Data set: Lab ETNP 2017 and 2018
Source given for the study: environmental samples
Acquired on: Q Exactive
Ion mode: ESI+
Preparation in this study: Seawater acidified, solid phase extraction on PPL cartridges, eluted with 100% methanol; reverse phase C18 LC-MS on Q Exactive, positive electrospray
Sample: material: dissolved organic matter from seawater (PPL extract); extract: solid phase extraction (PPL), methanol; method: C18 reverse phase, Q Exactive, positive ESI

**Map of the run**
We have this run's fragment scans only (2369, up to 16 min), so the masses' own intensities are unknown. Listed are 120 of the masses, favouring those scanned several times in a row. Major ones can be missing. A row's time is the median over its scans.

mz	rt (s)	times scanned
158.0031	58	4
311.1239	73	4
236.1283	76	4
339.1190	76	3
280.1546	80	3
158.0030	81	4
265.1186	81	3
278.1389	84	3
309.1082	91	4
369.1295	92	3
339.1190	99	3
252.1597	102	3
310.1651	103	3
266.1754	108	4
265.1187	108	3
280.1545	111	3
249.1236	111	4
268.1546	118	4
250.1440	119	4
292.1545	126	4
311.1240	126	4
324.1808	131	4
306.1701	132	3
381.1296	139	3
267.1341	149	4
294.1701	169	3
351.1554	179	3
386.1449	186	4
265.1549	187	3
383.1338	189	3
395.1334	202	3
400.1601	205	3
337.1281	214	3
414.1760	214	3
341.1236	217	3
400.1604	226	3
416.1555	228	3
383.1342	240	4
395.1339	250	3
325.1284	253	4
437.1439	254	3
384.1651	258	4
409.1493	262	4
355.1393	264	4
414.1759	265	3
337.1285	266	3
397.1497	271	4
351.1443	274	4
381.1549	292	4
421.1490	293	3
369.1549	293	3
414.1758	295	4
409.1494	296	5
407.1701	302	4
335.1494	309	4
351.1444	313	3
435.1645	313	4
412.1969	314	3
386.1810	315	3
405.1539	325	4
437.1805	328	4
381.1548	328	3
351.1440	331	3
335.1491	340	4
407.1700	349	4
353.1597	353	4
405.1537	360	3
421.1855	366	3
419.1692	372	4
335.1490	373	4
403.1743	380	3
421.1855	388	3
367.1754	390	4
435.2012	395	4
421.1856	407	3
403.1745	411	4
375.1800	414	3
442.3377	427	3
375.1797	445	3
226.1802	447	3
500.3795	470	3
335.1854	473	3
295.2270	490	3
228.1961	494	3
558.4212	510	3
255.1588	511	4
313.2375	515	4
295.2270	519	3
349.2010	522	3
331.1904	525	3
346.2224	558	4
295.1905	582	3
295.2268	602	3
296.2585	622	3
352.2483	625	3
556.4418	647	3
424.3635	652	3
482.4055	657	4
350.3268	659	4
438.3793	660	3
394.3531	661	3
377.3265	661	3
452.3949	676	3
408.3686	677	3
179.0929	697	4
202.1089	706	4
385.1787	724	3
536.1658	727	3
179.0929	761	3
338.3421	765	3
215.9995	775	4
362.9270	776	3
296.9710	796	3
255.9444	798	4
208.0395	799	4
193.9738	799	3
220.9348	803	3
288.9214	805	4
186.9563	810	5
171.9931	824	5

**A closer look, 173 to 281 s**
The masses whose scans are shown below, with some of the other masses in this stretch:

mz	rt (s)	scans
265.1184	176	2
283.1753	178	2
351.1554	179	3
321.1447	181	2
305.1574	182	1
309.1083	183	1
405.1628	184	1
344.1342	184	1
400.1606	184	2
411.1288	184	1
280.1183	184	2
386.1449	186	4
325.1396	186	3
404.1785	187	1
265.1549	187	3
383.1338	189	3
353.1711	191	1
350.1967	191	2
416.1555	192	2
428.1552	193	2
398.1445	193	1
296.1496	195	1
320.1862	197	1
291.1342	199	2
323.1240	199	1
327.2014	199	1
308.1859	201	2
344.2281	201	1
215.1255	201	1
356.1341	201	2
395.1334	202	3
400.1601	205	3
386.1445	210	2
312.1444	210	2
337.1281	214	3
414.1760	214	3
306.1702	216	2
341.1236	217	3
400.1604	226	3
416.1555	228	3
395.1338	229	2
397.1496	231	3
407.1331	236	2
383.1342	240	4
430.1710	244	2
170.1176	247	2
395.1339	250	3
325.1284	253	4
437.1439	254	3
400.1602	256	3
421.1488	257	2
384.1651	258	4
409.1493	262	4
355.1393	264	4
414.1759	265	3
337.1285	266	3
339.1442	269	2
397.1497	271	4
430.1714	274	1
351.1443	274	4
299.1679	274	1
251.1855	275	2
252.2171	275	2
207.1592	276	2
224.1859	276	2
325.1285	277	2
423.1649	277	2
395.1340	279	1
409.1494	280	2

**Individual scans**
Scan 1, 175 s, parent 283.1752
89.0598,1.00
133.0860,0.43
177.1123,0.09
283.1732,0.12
Putatively Hexaethylene glycol (C12H26O7, [M+H]+): OCCOCCOCCOCCOCCOCCO. (Organooxygen compounds).
Peak assignments:
- 283.1732: C12H27O7+ precursor
- 177.1123: C8H17O4+ from *CCOCCOCCOCCO
- 133.0860: C6H13O3+ from *CCOCCOCCO
- 89.0598: C4H9O2+ from *CCOCCO

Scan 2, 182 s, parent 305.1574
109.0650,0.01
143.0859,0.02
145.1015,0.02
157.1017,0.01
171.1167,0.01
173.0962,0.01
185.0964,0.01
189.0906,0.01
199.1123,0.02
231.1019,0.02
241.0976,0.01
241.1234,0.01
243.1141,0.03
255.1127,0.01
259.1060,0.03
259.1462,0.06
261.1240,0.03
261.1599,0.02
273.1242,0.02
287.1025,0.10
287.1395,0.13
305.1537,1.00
Comes out with scan 1, and together they fit one molecule, C12H26O7, as [M+H]+ there and [M+Na]+ here. From this scan alone: By mass alone: 171.1167 C13H15+, 157.1017 C12H13+, 145.1015 C11H13+, 143.0859 C11H11+, 109.0650 C7H9O+. Formula: undetermined. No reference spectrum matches.

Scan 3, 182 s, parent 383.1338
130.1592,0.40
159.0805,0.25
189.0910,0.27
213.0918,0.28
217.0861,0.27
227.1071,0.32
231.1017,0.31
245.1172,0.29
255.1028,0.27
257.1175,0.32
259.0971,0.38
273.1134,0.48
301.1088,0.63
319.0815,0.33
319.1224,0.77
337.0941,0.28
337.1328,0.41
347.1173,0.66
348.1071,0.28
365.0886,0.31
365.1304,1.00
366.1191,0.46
By mass alone: 130.1592 C8H20N+. Formula: undetermined. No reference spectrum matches.

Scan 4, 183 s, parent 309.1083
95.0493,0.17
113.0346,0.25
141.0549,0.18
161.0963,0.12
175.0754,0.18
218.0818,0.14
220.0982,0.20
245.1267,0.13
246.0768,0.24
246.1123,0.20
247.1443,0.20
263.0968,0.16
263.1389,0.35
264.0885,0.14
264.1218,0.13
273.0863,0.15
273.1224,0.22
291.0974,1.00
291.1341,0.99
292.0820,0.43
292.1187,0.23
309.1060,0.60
Best ion formula, uncertain: C14H17N2O6+. Confidence 0.89.
Peak assignments:
- 309.1060: C14H17N2O6+ precursor
- 292.0820: C14H14NO6+
- 291.0974: C14H15N2O5+
- 273.0863: C14H13N2O4+
- 246.0768: C13H12NO4+
- 218.0818: C12H12NO3+
- 175.0754: C11H11O2+
- 161.0963: C11H13O+
- 141.0549: C7H9O3+
- 113.0346: C4H5N2O2+
- 95.0493: C6H7O+

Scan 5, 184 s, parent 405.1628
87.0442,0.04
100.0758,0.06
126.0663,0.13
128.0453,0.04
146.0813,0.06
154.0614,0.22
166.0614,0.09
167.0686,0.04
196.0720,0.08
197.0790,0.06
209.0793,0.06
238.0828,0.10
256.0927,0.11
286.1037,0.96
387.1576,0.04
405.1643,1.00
By mass alone: 154.0614 C6H8N3O2+, 146.0813 C6H12NO3+, 126.0663 C5H8N3O+, 100.0758 C5H10NO+. Ranked ion formulas (unconfirmed): C15H25N4O9+ 0.10. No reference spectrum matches.

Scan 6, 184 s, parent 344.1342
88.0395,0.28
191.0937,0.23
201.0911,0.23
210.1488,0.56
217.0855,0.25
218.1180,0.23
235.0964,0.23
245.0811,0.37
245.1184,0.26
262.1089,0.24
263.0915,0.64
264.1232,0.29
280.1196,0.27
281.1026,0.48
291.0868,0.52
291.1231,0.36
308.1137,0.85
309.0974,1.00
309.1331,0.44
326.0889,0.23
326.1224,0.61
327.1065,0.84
Ion C15H22NO8+, likely [M+H]+ of C15H21NO8; structure open. Confidence 0.83.
Peak assignments:
- 309.0974: C15H17O7+
- 308.1137: C15H18NO6+
- 291.0868: C15H15O6+
- 281.1026: C14H17O6+
- 264.1232: C14H18NO4+
- 263.0915: C14H15O5+
- 245.0811: C14H13O4+
- 235.0964: C13H15O4+
- 218.1180: C13H16NO2+
- 217.0855: C13H13O3+
- 210.1488: C12H20NO2+
- 201.0911: C13H13O2+
- 191.0937: C11H13NO2+•
- 88.0395: C3H6NO2+

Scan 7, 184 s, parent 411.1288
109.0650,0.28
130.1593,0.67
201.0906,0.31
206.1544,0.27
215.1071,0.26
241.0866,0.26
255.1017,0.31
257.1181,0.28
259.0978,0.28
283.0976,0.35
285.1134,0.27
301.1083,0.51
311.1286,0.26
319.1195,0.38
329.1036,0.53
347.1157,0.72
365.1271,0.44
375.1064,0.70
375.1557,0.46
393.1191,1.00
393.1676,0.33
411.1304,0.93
Ion C19H23O10+, likely [M+H]+ of C19H22O10; structure open.

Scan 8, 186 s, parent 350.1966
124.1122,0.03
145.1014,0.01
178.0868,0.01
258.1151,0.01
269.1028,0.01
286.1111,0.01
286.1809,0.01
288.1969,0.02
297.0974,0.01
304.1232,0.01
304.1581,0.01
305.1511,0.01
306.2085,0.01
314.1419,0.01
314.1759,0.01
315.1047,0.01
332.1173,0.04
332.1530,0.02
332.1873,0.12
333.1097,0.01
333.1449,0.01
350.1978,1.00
Best ion formula, uncertain: C19H28NO5+. A better scan would help confirm this.

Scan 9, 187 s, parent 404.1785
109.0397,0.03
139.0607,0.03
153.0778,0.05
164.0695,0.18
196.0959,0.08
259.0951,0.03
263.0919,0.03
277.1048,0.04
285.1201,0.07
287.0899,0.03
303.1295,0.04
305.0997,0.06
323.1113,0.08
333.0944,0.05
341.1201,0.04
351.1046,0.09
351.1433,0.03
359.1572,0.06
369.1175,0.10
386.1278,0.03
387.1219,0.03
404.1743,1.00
Likely metal adduct ion. Confidence 0.65.

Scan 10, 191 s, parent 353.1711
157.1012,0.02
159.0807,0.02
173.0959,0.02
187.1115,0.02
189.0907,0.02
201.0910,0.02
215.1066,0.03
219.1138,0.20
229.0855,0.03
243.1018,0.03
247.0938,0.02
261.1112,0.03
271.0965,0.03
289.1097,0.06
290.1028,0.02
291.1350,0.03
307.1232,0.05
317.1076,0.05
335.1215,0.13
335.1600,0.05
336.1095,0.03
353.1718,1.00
Best ion formula, uncertain: C17H25N2O6+. A better scan would help confirm this. Confidence 0.86.
Structure candidates for C17H24N2O6 [M+H]+, most likely first:
- CCn1c(=O)c(=O)n(CC(O)C(O)C(O)CO)c2cc(C)c(C)cc21, p=16%
- COC(=O)CCN(CCOC(C)=O)c1cc(NC(C)=O)ccc1OC, p=5%
- not listed, p=79%
Peak assignments:
- 353.1718: C17H25N2O6+ precursor
- 335.1600: C17H23N2O5+
- 291.1350: C15H19N2O4+
- 290.1028: C15H16NO5+
- 271.0965: C16H15O4+
- 243.1018: C15H15O3+
- 229.0855: C14H13O3+
- 219.1138: C12H15N2O2+
- 215.1066: C14H15O2+
- 201.0910: C13H13O2+
- 189.0907: C12H13O2+
- 187.1115: C13H15O+
- 173.0959: C12H13O+
- 159.0807: C11H11O+
- 157.1012: C12H13+

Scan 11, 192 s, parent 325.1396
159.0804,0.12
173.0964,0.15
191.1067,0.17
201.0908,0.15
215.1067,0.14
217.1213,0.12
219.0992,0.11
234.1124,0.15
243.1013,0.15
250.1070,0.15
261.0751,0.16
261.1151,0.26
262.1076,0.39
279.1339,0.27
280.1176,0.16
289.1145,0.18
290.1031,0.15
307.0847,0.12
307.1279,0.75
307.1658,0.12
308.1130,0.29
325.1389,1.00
The ion is C15H21N2O6+. Confidence 1.00.
Peak assignments:
- 325.1389: C15H21N2O6+ precursor
- 308.1130: C15H18NO6+
- 290.1031: C15H16NO5+
- 280.1176: C14H18NO5+
- 279.1339: C14H19N2O4+
- 262.1076: C14H16NO4+
- 261.0751: C14H13O5+
- 250.1070: C13H16NO4+
- 234.1124: C13H16NO3+
- 215.1067: C14H15O2+
- 201.0908: C13H13O2+
- 191.1067: C12H15O2+
- 173.0964: C12H13O+
- 159.0804: C11H11O+

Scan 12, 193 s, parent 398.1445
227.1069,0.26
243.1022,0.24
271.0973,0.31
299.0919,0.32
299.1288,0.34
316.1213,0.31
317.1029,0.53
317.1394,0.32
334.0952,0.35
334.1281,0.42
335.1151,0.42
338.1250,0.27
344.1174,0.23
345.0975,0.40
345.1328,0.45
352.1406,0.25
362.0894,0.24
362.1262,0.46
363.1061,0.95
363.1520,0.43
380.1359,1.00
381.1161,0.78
The ion is C18H24NO9+.

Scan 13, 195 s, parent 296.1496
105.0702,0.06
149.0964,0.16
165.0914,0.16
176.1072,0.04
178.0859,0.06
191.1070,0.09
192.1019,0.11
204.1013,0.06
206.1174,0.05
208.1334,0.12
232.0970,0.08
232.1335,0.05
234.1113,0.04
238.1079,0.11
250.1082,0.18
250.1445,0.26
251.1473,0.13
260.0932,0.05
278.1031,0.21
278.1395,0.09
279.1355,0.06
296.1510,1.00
Ion C15H22NO5+, likely [M+H]+ of C15H21NO5; structure open. Confidence 0.87.
Peak assignments:
- 296.1510: C15H22NO5+ precursor
- 278.1395: C15H20NO4+
- 250.1445: C14H20NO3+
- 250.1082: C13H16NO4+
- 238.1079: C12H16NO4+
- 232.1335: C14H18NO2+
- 232.0970: C13H14NO3+
- 208.1334: C12H18NO2+
- 206.1174: C12H16NO2+
- 204.1013: C12H14NO2+
- 192.1019: C11H14NO2+
- 191.1070: C12H15O2+
- 178.0859: C10H12NO2+
- 176.1072: C11H14NO+
- 165.0914: C10H13O2+
- 149.0964: C10H13O+
- 105.0702: C8H9+

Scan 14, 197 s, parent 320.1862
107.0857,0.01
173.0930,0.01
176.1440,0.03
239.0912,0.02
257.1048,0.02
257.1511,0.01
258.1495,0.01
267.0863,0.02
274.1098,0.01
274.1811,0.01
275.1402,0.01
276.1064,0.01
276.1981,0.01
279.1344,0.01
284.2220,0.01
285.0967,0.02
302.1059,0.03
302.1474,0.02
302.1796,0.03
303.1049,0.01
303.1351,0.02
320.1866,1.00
Best ion formula, uncertain: C18H26NO4+. A better scan would help confirm this.

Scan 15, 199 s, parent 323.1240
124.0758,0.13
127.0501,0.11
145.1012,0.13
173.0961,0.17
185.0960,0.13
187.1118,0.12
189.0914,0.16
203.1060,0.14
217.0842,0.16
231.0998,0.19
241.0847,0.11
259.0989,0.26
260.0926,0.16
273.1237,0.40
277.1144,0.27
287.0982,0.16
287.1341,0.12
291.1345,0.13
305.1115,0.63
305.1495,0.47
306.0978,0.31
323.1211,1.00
Best ion formula, uncertain: C15H19N2O6+.

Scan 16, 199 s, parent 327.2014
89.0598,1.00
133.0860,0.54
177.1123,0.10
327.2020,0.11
Tentatively heptaethylene glycol, OCCOCCOCCOCCOCCOCCOCCO or a related isomer (C14H30O8, [M+H]+). Confidence 0.70.
Structure candidates for C14H30O8 [M+H]+, most likely first:
- heptaethylene glycol, OCCOCCOCCOCCOCCOCCOCCO, p=14%
- not listed, p=86%
Peak assignments:
- 327.2020: C14H31O8+ precursor
- 177.1123: C8H17O4+
- 133.0860: C6H13O3+
- 89.0598: C4H9O2+

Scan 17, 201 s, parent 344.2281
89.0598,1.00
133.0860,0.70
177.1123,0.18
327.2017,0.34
Appears at about the same time as scan 16, and the two masses fit one molecule, C14H30O8, as [M+H]+ there and [M+NH4]+ here. heptaethylene glycol, OCCOCCOCCOCCOCCOCCOCCO; C14H30O8, [M+NH4]+. No standard was run. Confidence 0.96. Class: Organooxygen compounds.
Structure candidates for C14H30O8 [M+NH4]+, most likely first:
- heptaethylene glycol, OCCOCCOCCOCCOCCOCCOCCO, p=96%
- not listed, p=4%
Peak assignments:
- 327.2017: C14H31O8+
- 177.1123: C8H17O4+ from *CCOCCOCCOCCO
- 133.0860: C6H13O3+ from *CCOCCOCCO
- 89.0598: C4H9O2+ from *CCOCCO

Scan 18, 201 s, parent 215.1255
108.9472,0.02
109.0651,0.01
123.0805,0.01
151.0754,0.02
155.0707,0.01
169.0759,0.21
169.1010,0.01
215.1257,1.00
The ion is C9H20NaO4+. Another ion of the same compound would help confirm this.

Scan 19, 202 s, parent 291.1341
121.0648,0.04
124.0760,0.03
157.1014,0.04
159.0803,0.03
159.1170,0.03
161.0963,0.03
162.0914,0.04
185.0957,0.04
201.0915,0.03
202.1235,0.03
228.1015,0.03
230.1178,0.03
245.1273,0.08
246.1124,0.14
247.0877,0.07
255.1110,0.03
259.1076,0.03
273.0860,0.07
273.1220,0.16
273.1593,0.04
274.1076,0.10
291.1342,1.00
The ion is C15H19N2O4+. Confidence 0.98.
Peak assignments:
- 291.1342: C15H19N2O4+ precursor
- 274.1076: C15H16NO4+
- 259.1076: C14H15N2O3+
- 246.1124: C14H16NO3+
- 230.1178: C14H16NO2+
- 228.1015: C14H14NO2+
- 202.1235: C13H16NO+
- 201.0915: C13H13O2+
- 185.0957: C13H13O+
- 162.0914: C10H12NO+
- 161.0963: C11H13O+
- 159.1170: C12H15+
- 159.0803: C11H11O+
- 157.1014: C12H13+
- 124.0760: C7H10NO+
- 121.0648: C8H9O+

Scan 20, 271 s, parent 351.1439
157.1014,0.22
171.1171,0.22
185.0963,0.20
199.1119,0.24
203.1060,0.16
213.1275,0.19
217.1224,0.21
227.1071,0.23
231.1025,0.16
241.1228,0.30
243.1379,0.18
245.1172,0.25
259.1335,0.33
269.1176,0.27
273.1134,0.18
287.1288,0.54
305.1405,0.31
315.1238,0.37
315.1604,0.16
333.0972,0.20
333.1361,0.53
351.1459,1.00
Ion C18H23O7+, likely [M+H]+ of C18H22O7; structure open. Confidence 0.88.
Peak assignments:
- 351.1459: C18H23O7+ precursor
- 315.1238: C18H19O5+
- 287.1288: C17H19O4+
- 273.1134: C16H17O4+
- 269.1176: C17H17O3+
- 259.1335: C16H19O3+
- 245.1172: C15H17O3+
- 243.1379: C16H19O2+
- 241.1228: C16H17O2+
- 231.1025: C14H15O3+
- 227.1071: C15H15O2+
- 217.1224: C14H17O2+
- 213.1275: C15H17O+
- 203.1060: C13H15O2+
- 199.1119: C14H15O+
- 185.0963: C13H13O+
- 171.1171: C13H15+
- 157.1014: C12H13+

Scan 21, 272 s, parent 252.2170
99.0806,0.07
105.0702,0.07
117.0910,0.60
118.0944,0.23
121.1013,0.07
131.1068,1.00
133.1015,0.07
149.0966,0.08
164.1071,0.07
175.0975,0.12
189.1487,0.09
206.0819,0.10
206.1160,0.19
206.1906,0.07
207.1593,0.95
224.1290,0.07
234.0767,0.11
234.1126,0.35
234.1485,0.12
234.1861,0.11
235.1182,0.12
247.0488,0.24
Ion C12H30NO4+, likely [M+NH4]+ of C12H26O4; structure open. Confidence 0.87. Class: Organooxygen compounds.
Peak assignments:
- 207.1593: C10H23O4+
- 189.1487: C10H21O3+
- 133.1015: C10H13+
- 131.1068: C7H15O2+
- 121.1013: C9H13+
- 117.0910: C6H13O2+
- 105.0702: C8H9+
- 99.0806: C6H11O+

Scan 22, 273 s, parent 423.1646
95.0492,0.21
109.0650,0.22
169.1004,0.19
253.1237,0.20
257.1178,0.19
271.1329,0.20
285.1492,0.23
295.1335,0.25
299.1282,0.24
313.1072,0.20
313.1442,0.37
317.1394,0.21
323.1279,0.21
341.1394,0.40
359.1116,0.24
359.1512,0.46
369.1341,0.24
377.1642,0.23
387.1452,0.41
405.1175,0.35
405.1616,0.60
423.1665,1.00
Ion C21H27O9+, likely [M+H]+ of C21H26O9; structure open. Confidence 0.91. Class: Prenol lipids.
Peak assignments:
- 423.1665: C21H27O9+ precursor
- 387.1452: C21H23O7+
- 369.1341: C21H21O6+
- 359.1116: C19H19O7+
- 341.1394: C20H21O5+
- 323.1279: C20H19O4+
- 317.1394: C18H21O5+
- 313.1442: C19H21O4+
- 313.1072: C18H17O5+
- 299.1282: C18H19O4+
- 295.1335: C19H19O3+
- 285.1492: C18H21O3+
- 271.1329: C17H19O3+
- 257.1178: C16H17O3+
- 169.1004: C13H13+
- 109.0650: C7H9O+
- 95.0492: C6H7O+

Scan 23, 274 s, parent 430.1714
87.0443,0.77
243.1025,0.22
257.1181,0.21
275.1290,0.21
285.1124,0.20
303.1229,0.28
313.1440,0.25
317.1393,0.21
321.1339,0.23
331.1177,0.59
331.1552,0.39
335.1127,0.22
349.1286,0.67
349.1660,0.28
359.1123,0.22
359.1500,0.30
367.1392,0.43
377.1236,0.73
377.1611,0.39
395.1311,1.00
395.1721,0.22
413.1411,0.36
Ion C19H28NO10+, likely [M+NH4]+ of C19H24O10; structure open. Confidence 0.96.
Peak assignments:
- 377.1236: C19H21O8+
- 367.1392: C18H23O8+
- 359.1123: C19H19O7+
- 349.1286: C18H21O7+
- 335.1127: C17H19O7+
- 331.1177: C18H19O6+
- 321.1339: C17H21O6+
- 317.1393: C18H21O5+
- 303.1229: C17H19O5+
- 285.1124: C17H17O4+
- 275.1290: C16H19O4+
- 257.1181: C16H17O3+
- 87.0443: C4H7O2+

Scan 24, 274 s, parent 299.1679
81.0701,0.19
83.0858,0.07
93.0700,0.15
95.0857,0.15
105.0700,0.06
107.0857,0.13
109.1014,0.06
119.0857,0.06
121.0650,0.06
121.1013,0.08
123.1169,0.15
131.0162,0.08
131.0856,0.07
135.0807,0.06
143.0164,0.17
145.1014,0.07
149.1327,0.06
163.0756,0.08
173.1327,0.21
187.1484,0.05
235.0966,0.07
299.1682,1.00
Best ion formula, uncertain: C16H27O3S+. Confidence 0.75.
Peak assignments:
- 299.1682: C16H27O3S+ precursor
- 187.1484: C14H19+
- 173.1327: C13H17+
- 163.0756: C10H11O2+
- 149.1327: C11H17+
- 145.1014: C11H13+
- 143.0164: C6H7O2S+
- 135.0807: C9H11O+
- 131.0856: C10H11+
- 131.0162: C5H7O2S+
- 123.1169: C9H15+
- 121.1013: C9H13+
- 121.0650: C8H9O+
- 119.0857: C9H11+
- 109.1014: C8H13+
- 107.0857: C8H11+
- 105.0700: C8H9+
- 95.0857: C7H11+
- 93.0700: C7H9+
- 83.0858: C6H11+
- 81.0701: C6H9+

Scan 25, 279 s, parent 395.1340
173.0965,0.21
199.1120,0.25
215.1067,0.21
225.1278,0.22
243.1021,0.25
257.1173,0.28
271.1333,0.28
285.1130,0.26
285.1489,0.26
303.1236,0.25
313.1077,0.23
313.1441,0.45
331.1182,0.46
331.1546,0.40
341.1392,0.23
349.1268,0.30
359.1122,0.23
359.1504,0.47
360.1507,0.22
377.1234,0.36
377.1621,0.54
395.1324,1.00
Ion C19H23O9+, likely [M+H]+ of C19H22O9; structure open. Confidence 0.94.
Peak assignments:
- 395.1324: C19H23O9+ precursor
- 377.1234: C19H21O8+
- 359.1122: C19H19O7+
- 331.1182: C18H19O6+
- 313.1077: C18H17O5+
- 303.1236: C17H19O5+
- 285.1130: C17H17O4+
- 271.1333: C17H19O3+
- 257.1173: C16H17O3+
- 243.1021: C15H15O3+
- 225.1278: C16H17O+
- 215.1067: C14H15O2+
- 199.1120: C14H15O+
- 173.0965: C12H13O+

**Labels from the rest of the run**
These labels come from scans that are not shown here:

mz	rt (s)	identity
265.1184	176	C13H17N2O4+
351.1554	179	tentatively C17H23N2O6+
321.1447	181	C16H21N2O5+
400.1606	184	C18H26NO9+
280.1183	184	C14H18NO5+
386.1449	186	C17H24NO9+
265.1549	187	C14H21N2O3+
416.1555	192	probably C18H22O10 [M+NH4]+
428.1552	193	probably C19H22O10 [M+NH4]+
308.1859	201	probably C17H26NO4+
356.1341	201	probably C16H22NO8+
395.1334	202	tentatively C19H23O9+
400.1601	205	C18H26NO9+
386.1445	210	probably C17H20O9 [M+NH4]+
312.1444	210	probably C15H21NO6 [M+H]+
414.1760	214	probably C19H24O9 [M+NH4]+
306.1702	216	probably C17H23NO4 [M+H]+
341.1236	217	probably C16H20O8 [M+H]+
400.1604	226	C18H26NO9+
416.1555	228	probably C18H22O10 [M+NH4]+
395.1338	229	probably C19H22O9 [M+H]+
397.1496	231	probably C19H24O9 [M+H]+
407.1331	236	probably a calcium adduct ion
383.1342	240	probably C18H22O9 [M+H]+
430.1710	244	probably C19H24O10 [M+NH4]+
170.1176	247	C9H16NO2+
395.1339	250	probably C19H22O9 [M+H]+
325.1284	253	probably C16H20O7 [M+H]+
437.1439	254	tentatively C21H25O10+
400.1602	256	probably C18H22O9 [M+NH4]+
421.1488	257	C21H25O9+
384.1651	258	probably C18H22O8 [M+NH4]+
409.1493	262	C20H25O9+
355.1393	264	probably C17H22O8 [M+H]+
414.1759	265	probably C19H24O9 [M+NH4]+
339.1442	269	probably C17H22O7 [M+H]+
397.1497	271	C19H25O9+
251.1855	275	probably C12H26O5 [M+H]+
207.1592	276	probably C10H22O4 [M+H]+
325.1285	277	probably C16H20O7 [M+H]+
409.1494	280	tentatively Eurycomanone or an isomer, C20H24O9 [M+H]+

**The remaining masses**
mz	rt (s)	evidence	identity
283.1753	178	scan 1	putatively Hexaethylene glycol, C12H26O7 [M+H]+, usually a lab contaminant
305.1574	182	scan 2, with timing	probably [M+Na]+ of the molecule that gives 283.1753 (putatively Hexaethylene glycol), usually a lab contaminant
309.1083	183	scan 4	tentatively C14H17N2O6+
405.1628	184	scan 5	unlabelled
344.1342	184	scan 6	probably C15H21NO8 [M+H]+
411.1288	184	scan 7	probably C19H22O10 [M+H]+
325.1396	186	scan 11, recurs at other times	C15H21N2O6+ (perhaps background, or a peak's tail)
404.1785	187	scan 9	probably a metal adduct ion
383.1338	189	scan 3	unlabelled
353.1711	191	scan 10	tentatively C17H25N2O6+
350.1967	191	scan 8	tentatively C19H28NO5+
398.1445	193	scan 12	probably C18H24NO9+
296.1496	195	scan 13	probably C15H21NO5 [M+H]+
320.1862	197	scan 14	tentatively C18H26NO4+
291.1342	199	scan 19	C15H19N2O4+
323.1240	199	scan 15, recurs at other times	tentatively C15H19N2O6+ (perhaps background, or a peak's tail)
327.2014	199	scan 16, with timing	probably [M+H]+ of the molecule that gives 344.2281 (heptaethylene glycol), usually a lab contaminant
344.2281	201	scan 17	heptaethylene glycol, C14H30O8 [M+NH4]+, usually a lab contaminant
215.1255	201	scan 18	probably C9H20NaO4+
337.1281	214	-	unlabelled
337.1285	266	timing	probably [M+H-H2O]+ of the molecule that gives 355.1393 (C17H22O8)
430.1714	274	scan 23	probably C19H24O10 [M+NH4]+
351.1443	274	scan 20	probably C18H22O7 [M+H]+
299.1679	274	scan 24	tentatively C16H27O3S+
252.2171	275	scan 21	probably C12H26O4 [M+NH4]+
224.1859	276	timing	probably [M+NH4]+ of the molecule that gives 207.1592 (C10H22O4)
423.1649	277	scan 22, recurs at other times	probably C21H26O9 [M+H]+ (perhaps background, or a peak's tail)
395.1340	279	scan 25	probably C19H22O9 [M+H]+

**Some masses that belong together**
- At 178 s, 2 masses probably come from one molecule, putatively Hexaethylene glycol (C12H26O7), usually a lab contaminant: 283.1753 [M+H]+ and 305.1574 [M+Na]+.
- At 201 s, 2 masses probably come from one molecule, heptaethylene glycol (C14H30O8), usually a lab contaminant: 344.2281 [M+NH4]+ and 327.2014 [M+H]+.
- At 264 s, 2 masses probably come from one molecule, C17H22O8: 355.1393 [M+H]+ and 337.1285 [M+H-H2O]+.
- At 276 s, 2 masses probably come from one molecule, C10H22O4: 207.1592 [M+H]+ and 224.1859 [M+NH4]+.